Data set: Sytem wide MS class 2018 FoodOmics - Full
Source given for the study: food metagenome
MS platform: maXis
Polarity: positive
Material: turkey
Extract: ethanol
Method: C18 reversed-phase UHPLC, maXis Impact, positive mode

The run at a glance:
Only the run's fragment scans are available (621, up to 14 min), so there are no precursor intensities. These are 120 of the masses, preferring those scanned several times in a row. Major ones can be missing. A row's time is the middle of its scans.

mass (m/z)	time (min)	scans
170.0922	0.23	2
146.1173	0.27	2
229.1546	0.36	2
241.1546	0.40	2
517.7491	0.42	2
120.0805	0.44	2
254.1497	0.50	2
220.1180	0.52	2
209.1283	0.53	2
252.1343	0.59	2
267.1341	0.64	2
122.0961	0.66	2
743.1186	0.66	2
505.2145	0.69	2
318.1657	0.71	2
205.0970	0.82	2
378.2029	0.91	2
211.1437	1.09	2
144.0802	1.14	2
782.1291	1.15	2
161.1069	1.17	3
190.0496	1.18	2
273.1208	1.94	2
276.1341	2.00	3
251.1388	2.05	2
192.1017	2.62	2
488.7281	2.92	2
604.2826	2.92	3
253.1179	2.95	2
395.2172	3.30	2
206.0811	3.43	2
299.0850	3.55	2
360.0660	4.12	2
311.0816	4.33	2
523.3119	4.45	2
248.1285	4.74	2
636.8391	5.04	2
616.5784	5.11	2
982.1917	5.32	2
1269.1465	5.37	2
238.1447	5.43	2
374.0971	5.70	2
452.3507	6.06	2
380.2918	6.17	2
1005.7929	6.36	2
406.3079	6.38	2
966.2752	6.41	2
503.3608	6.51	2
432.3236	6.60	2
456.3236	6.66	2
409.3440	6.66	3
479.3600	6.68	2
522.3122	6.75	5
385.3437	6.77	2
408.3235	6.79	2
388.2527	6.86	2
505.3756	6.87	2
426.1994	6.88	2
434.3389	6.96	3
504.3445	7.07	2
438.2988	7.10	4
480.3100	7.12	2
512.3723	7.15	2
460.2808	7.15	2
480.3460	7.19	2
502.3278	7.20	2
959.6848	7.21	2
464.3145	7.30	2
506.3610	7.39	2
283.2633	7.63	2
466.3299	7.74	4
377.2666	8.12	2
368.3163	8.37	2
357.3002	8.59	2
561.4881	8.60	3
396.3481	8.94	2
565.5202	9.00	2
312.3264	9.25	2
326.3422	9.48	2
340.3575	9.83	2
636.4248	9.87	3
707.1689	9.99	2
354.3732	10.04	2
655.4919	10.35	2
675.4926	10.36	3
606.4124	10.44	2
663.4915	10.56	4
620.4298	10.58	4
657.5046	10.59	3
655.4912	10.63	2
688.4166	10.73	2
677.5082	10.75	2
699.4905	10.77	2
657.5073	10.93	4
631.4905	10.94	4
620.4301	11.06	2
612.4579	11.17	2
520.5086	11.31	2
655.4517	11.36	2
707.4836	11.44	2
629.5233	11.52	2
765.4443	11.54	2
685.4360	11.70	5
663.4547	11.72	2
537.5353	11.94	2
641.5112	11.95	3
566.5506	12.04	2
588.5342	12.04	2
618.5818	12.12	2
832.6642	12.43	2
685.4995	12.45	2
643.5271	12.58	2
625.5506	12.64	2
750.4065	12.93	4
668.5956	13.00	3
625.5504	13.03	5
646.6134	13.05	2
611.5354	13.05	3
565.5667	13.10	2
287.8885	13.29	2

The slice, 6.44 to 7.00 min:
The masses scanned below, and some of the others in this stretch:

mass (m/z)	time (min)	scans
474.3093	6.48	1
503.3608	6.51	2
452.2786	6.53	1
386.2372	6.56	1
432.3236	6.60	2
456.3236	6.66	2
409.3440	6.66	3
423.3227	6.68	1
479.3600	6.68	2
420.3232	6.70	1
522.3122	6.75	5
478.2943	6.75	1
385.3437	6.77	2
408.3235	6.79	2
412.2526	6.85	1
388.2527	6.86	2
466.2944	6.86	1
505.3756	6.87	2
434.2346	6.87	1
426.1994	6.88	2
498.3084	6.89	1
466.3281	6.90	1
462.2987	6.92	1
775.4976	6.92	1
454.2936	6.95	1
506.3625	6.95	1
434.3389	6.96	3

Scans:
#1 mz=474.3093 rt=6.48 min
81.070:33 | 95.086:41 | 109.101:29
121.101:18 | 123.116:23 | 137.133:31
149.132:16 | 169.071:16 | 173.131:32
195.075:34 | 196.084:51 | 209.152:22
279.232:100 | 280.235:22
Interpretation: By mass alone: 149.132 C11H17+, 137.133 C10H17+, 123.116 C9H15+, 121.101 C9H13+, 109.101 C8H13+, 95.086 C7H11+, 81.070 C6H9+.

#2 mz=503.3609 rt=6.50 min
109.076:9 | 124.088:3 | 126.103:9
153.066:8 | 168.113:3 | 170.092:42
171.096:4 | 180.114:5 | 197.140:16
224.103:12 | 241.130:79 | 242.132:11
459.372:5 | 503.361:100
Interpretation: Likely formula C28H46N4O4 ([M+H]+, ion C28H47N4O4+).
Ranked candidates for C28H46N4O4 [M+H]+:
CCCCCC=CCC=CCCCCCCCC(=O)NCCC(=O)NC(Cc1cncn1C)C(=O)O (in silico), p=0.22
something else, p=0.78
Assigned peaks:
109.076 C6H9N2+
124.088 C6H10N3+
126.103 C6H12N3+
153.066 C7H9N2O2+
170.092 C7H12N3O2+
180.114 C9H14N3O+
197.140 C9H17N4O+
224.103 C10H14N3O3+
241.130 C10H17N4O3+
459.372 C27H47N4O2+
503.361 C28H47N4O4+ precursor

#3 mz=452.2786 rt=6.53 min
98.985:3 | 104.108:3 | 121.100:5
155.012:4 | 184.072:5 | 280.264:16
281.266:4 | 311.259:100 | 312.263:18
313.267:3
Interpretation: [M+H]+ of LPE 16:1, C21H42NO7P (rule-based lipid annotation). Double-bond position and branching are not determined.
Assigned peaks:
121.100 C9H13+
280.264 C18H34NO+
311.259 C19H35O3+

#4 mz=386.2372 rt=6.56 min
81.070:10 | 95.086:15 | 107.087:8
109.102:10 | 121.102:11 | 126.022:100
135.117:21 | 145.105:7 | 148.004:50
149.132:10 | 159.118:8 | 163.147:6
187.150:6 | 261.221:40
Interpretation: Tentatively the lipid FA 18:3 amide of taurine (C20H35NO4S, [M+H]+).
Assigned peaks:
81.070 C6H9+
95.086 C7H11+
126.022 C2H8NO3S+
135.117 C10H15+
145.105 C8H17S+
149.132 C11H17+
163.147 C12H19+
187.150 C11H23S+
261.221 C18H29O+

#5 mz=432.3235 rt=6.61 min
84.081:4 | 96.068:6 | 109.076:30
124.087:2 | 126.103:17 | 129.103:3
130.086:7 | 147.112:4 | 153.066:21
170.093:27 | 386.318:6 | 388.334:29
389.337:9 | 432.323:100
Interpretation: Likely formula C25H41N3O3 ([M+H]+, ion C25H42N3O3+). Class: Carboxylic acids and derivatives.
Assigned peaks:
84.081 C5H10N+
109.076 C6H9N2+
124.087 C6H10N3+
126.103 C6H12N3+
129.103 C6H13N2O+
130.086 C6H12NO2+
147.112 C6H15N2O2+
153.066 C7H9N2O2+
170.093 C7H12N3O2+
386.318 C24H40N3O+
388.334 C24H42N3O+
432.323 C25H42N3O3+ precursor

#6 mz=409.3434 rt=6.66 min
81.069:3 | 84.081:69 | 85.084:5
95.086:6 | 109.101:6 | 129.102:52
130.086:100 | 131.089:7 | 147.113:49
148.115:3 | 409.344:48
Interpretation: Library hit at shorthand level: FA 18:2 amide of lysine | C24H44N2O3 | [M+H]+. Class: N-acyl amide.
Assigned peaks:
81.069 C6H9+
84.081 C5H10N+
95.086 C7H11+
109.101 C8H13+
129.102 C6H13N2O+
130.086 C6H12NO2+
147.113 C6H15N2O2+
409.344 C24H45N2O3+ precursor

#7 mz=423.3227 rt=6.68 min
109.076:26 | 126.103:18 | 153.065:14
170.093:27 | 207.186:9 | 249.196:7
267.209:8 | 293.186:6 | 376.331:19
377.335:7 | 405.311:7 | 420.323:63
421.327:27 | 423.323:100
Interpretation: Mass differences fit H2O to 405.311. By mass alone: 109.076 C6H9N2+.

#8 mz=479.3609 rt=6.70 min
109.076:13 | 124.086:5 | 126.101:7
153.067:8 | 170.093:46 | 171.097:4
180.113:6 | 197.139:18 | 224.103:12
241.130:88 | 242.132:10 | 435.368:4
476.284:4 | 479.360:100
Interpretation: Likely CCCCCCCCCCCCCCCC(=O)NCCC(=O)NC(Cc1cncn1C)C(=O)O or a close isomer (C26H46N4O4, [M+H]+). Class: Carboxylic acids and derivatives.
Assigned peaks:
109.076 C6H9N2+
124.086 C6H10N3+
126.101 C6H12N3+
153.067 C7H9N2O2+
170.093 C7H12N3O2+
180.113 C9H14N3O+
197.139 C9H17N4O+
224.103 C10H14N3O3+
241.130 C10H17N4O3+
435.368 C25H47N4O2+
479.360 C26H47N4O4+ precursor

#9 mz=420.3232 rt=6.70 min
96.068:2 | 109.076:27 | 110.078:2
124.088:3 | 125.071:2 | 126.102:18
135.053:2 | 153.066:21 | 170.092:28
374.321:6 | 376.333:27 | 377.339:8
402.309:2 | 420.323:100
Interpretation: Likely formula C24H41N3O3 ([M+H]+, ion C24H42N3O3+). Class: Carboxylic acids and derivatives.
Assigned peaks:
109.076 C6H9N2+
125.071 C6H9N2O+
126.102 C6H12N3+
153.066 C7H9N2O2+
170.092 C7H12N3O2+
376.333 C23H42N3O+
402.309 C24H40N3O2+
420.323 C24H42N3O3+ precursor

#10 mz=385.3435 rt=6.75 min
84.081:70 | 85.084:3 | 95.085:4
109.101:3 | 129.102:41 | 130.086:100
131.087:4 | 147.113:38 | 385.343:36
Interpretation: [M+H]+ of Lys-C16:0 (C22H44N2O3); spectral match. CCCCCCCCCCCCCCCC(=O)NC(CCCCN)C(=O)O Could also be CCCCCCCCCCCCCCCC(=O)NCCCCC(N)C(=O)O.
Assigned peaks:
84.081 C5H10N+
95.085 C7H11+
109.101 C8H13+
129.102 C6H13N2O+
130.086 C6H12NO2+
147.113 C6H15N2O2+
385.343 C22H45N2O3+ precursor

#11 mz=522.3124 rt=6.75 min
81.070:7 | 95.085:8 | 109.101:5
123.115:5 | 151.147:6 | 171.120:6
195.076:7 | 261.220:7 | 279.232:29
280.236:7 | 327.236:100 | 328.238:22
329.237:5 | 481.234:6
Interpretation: By mass alone: 109.101 C8H13+, 95.085 C7H11+, 81.070 C6H9+.

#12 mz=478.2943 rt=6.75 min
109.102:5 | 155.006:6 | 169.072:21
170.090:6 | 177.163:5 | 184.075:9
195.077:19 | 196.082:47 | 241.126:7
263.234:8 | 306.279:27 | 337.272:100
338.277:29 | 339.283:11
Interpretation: Ion formula C23H45NO7P+; adduct and structure open. Class: Glycerophospholipids.
Assigned peaks:
109.102 C8H13+
177.163 C13H21+
184.075 C12H10NO+
195.077 C7H16O4P+
306.279 C20H36NO+
337.272 C21H37O3+

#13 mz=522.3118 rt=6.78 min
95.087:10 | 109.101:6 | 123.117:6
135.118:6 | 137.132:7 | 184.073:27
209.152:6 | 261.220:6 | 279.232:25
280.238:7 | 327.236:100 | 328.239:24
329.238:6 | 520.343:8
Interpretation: By mass alone: 137.132 C10H17+, 123.117 C9H15+, 109.101 C8H13+. Tentative formulas, best first: C25H50NO6P2+ 0.21.

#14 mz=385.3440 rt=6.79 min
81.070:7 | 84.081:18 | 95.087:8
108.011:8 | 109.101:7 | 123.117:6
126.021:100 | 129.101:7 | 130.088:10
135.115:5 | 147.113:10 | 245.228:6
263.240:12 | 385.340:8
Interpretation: Ion formula C22H45N2O3+; adduct and structure open. A better scan would help confirm this.

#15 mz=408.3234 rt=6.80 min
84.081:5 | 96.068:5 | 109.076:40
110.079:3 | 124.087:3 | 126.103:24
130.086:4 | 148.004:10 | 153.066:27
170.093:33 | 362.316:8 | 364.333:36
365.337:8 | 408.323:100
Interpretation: Likely formula C23H41N3O3 ([M+H]+, ion C23H42N3O3+).
Ranked candidates for C23H41N3O3 [M+H]+:
CCCCCCCCCCCCCCCC(=O)NC(Cc1cncn1C)C(=O)O (in silico), p=0.22
something else, p=0.78
Assigned peaks:
84.081 C5H10N+
109.076 C6H9N2+
124.087 C6H10N3+
126.103 C6H12N3+
130.086 C6H12NO2+
153.066 C7H9N2O2+
170.093 C7H12N3O2+
362.316 C22H40N3O+
364.333 C22H42N3O+
408.323 C23H42N3O3+ precursor

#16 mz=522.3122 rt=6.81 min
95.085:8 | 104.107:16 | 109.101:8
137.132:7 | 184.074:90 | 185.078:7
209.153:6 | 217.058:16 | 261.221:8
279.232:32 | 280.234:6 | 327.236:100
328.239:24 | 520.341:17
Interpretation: By mass alone: 137.132 C10H17+, 109.101 C8H13+, 104.107 C5H14NO+, 95.085 C7H11+.

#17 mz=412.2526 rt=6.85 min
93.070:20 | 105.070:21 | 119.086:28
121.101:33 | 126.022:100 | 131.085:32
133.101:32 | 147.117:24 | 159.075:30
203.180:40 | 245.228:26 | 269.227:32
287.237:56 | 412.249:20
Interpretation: FA 20:4 amide of taurine, C22H37NO4S, [M+H]+ (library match). Class: N-acyl amide.
Assigned peaks:
93.070 C7H9+
105.070 C8H9+
119.086 C9H11+
121.101 C9H13+
126.022 C2H8NO3S+
131.085 C10H11+
133.101 C10H13+
147.117 C11H15+
203.180 C15H23+
269.227 C20H29+
287.237 C20H31O+
412.249 C22H38NO4S+ precursor

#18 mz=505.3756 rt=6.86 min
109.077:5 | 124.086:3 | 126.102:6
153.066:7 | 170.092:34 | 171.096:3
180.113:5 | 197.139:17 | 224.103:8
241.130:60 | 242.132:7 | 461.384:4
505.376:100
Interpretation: Tentatively CCCCCCCCC=CCCCCCCCC(=O)NCCC(=O)NC(Cc1cncn1C)C(=O)O or a related isomer (C28H48N4O4, [M+H]+). Class: Carboxylic acids and derivatives.
Assigned peaks:
109.077 C6H9N2+
124.086 C6H10N3+
126.102 C6H12N3+
153.066 C7H9N2O2+
170.092 C7H12N3O2+
180.113 C9H14N3O+
197.139 C9H17N4O+
224.103 C10H14N3O3+
241.130 C10H17N4O3+
461.384 C27H49N4O2+
505.376 C28H49N4O4+ precursor

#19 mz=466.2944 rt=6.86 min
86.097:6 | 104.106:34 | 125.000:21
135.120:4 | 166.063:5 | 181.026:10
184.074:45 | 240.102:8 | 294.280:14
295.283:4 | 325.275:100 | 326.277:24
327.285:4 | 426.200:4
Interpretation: Ion formula C22H45NO7P+; adduct and structure open. Class: Glycerophospholipids.
Assigned peaks:
86.097 C5H12N+
104.106 C5H14NO+
125.000 C2H6O4P+
166.063 C5H13NO3P+
181.026 C5H10O5P+
184.074 C5H15NO4P+
294.280 C19H36NO+

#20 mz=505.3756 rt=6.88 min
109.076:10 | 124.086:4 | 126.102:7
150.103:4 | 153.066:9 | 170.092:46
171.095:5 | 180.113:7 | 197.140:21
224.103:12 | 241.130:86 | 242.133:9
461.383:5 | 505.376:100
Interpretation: Tentatively CCCCCCCCC=CCCCCCCCC(=O)NCCC(=O)NC(Cc1cncn1C)C(=O)O or a related isomer (C28H48N4O4, [M+H]+). Class: Carboxylic acids and derivatives.
Assigned peaks:
109.076 C6H9N2+
124.086 C6H10N3+
126.102 C6H12N3+
150.103 C8H12N3+
153.066 C7H9N2O2+
170.092 C7H12N3O2+
180.113 C9H14N3O+
197.140 C9H17N4O+
224.103 C10H14N3O3+
241.130 C10H17N4O3+
461.383 C27H49N4O2+
505.376 C28H49N4O4+ precursor

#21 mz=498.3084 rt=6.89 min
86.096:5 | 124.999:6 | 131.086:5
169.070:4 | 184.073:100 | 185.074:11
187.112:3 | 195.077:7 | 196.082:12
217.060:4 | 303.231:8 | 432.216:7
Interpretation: By mass alone: 131.086 C10H11+, 86.096 C5H12N+.

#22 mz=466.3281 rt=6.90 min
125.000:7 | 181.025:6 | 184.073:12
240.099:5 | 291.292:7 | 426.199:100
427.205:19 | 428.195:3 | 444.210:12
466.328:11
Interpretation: Best ion formula, uncertain: C23H49NO6P+. A better scan would help confirm this. Some main peaks are unassigned, so the spectrum may be mixed.

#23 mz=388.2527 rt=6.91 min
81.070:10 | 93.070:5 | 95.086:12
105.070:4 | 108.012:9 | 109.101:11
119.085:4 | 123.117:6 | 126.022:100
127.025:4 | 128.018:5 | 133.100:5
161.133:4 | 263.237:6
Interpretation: FA 18:2 amide of taurine, C20H37NO4S, [M+H]+ (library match). Belongs to N-acyl amide.
Assigned peaks:
81.070 C6H9+
93.070 C7H9+
95.086 C7H11+
105.070 C8H9+
109.101 C8H13+
119.085 C9H11+
123.117 C9H15+
126.022 C2H8NO3S+
133.100 C10H13+
161.133 C12H17+
263.237 C18H31O+

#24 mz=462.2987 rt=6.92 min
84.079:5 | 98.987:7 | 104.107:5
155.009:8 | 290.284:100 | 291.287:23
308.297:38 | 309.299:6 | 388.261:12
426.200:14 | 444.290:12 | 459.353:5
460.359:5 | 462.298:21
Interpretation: Tentatively the lipid LPE O-18:3 (C23H44NO6P, [M+H]+). The call may need more than this one scan.
Assigned peaks:
104.107 C5H14NO+
290.284 C20H36N+
388.261 C20H39NO4P+
462.298 C23H45NO6P+ precursor

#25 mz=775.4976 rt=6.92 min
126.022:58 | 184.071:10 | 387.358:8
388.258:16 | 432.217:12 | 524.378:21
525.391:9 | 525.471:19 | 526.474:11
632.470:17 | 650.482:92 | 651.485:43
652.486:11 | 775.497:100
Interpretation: Elutes with scan 23, and the two masses fit one molecule, C20H37NO4S, as [M+H]+ there and [2M+H]+ here. Tentatively the lipid FA 18:2 amide of taurine (C20H37NO4S, [2M+H]+). Another ion of the same compound would help confirm this.
Assigned peaks:
126.022 C2H8NO3S+
387.358 C22H47N2O3+
432.217 C21H36O7S+•
525.471 C33H65O2S+
526.474 C36H62O2+•
775.497 C40H75N2O8S2+ precursor

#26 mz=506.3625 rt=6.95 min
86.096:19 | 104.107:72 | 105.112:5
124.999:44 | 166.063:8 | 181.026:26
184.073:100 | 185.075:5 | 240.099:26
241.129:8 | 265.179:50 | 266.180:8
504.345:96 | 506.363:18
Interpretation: Tentatively the lipid LPC O-18:2 (C26H52NO6P, [M+H]+).
Assigned peaks:
86.096 C5H12N+
104.107 C5H14NO+
124.999 C2H6O4P+
166.063 C5H13NO3P+
181.026 C5H10O5P+
184.073 C5H15NO4P+
240.099 C8H19NO5P+
265.179 C16H25O3+
506.363 C26H53NO6P+ precursor

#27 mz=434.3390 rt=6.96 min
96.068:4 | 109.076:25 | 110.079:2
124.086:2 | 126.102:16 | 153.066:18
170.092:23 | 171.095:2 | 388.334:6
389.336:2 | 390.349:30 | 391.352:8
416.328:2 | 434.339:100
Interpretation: Likely formula C25H43N3O3 ([M+H]+, ion C25H44N3O3+). Class: Carboxylic acids and derivatives.
Assigned peaks:
109.076 C6H9N2+
124.086 C6H10N3+
126.102 C6H12N3+
153.066 C7H9N2O2+
170.092 C7H12N3O2+
388.334 C24H42N3O+
390.349 C24H44N3O+
416.328 C25H42N3O2+
434.339 C25H44N3O3+ precursor

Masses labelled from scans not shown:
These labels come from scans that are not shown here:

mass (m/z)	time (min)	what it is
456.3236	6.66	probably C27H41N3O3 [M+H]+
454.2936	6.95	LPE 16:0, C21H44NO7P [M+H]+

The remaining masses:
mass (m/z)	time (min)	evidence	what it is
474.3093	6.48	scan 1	unknown
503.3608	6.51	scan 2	probably C28H46N4O4 [M+H]+
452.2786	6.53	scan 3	LPE 16:1, C21H42NO7P [M+H]+
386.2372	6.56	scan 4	tentatively FA 18:3 amide of taurine, C20H35NO4S [M+H]+
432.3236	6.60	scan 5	probably C25H41N3O3 [M+H]+
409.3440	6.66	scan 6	putatively FA 18:2 amide of lysine, C24H44N2O3 [M+H]+
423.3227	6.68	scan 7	unknown
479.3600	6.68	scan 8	likely CCCCCCCCCCCCCCCC(=O)NCCC(=O)NC(Cc1cncn1C)C(=O)O or an isomer, C26H46N4O4 [M+H]+
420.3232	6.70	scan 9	probably C24H41N3O3 [M+H]+
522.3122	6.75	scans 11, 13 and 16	unknown
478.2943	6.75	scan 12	C23H45NO7P+
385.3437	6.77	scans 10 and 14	putatively Lys-C16:0 or an isomer, C22H44N2O3 [M+H]+
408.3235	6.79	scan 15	probably C23H41N3O3 [M+H]+
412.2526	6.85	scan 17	putatively FA 20:4 amide of taurine, C22H37NO4S [M+H]+
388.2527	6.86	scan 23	putatively FA 18:2 amide of taurine, C20H37NO4S [M+H]+
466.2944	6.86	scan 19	C22H45NO7P+
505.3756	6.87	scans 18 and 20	tentatively CCCCCCCCC=CCCCCCCCC(=O)NCCC(=O)NC(Cc1cncn1C)C(=O)O or an isomer, C28H48N4O4 [M+H]+
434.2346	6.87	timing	probably [M+Na]+ of the molecule that gives 412.2526 (putatively FA 20:4 amide of taurine)
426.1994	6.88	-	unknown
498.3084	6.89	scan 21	unknown
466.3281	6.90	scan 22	tentatively C23H49NO6P+ (the spectrum may be mixed)
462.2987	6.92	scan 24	tentatively LPE O-18:3, C23H44NO6P [M+H]+
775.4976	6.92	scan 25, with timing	probably [2M+H]+ of the molecule that gives 388.2527 (putatively FA 18:2 amide of taurine)
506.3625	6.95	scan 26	tentatively LPC O-18:2, C26H52NO6P [M+H]+
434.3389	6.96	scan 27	probably C25H43N3O3 [M+H]+

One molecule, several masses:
- At 6.85 min, 2 masses probably come from one molecule, putatively FA 20:4 amide of taurine (C22H37NO4S): 412.2526 [M+H]+ and 434.2346 [M+Na]+.
- At 6.86 min, 2 masses probably come from one molecule, putatively FA 18:2 amide of taurine (C20H37NO4S): 388.2527 [M+H]+ and 775.4976 [2M+H]+.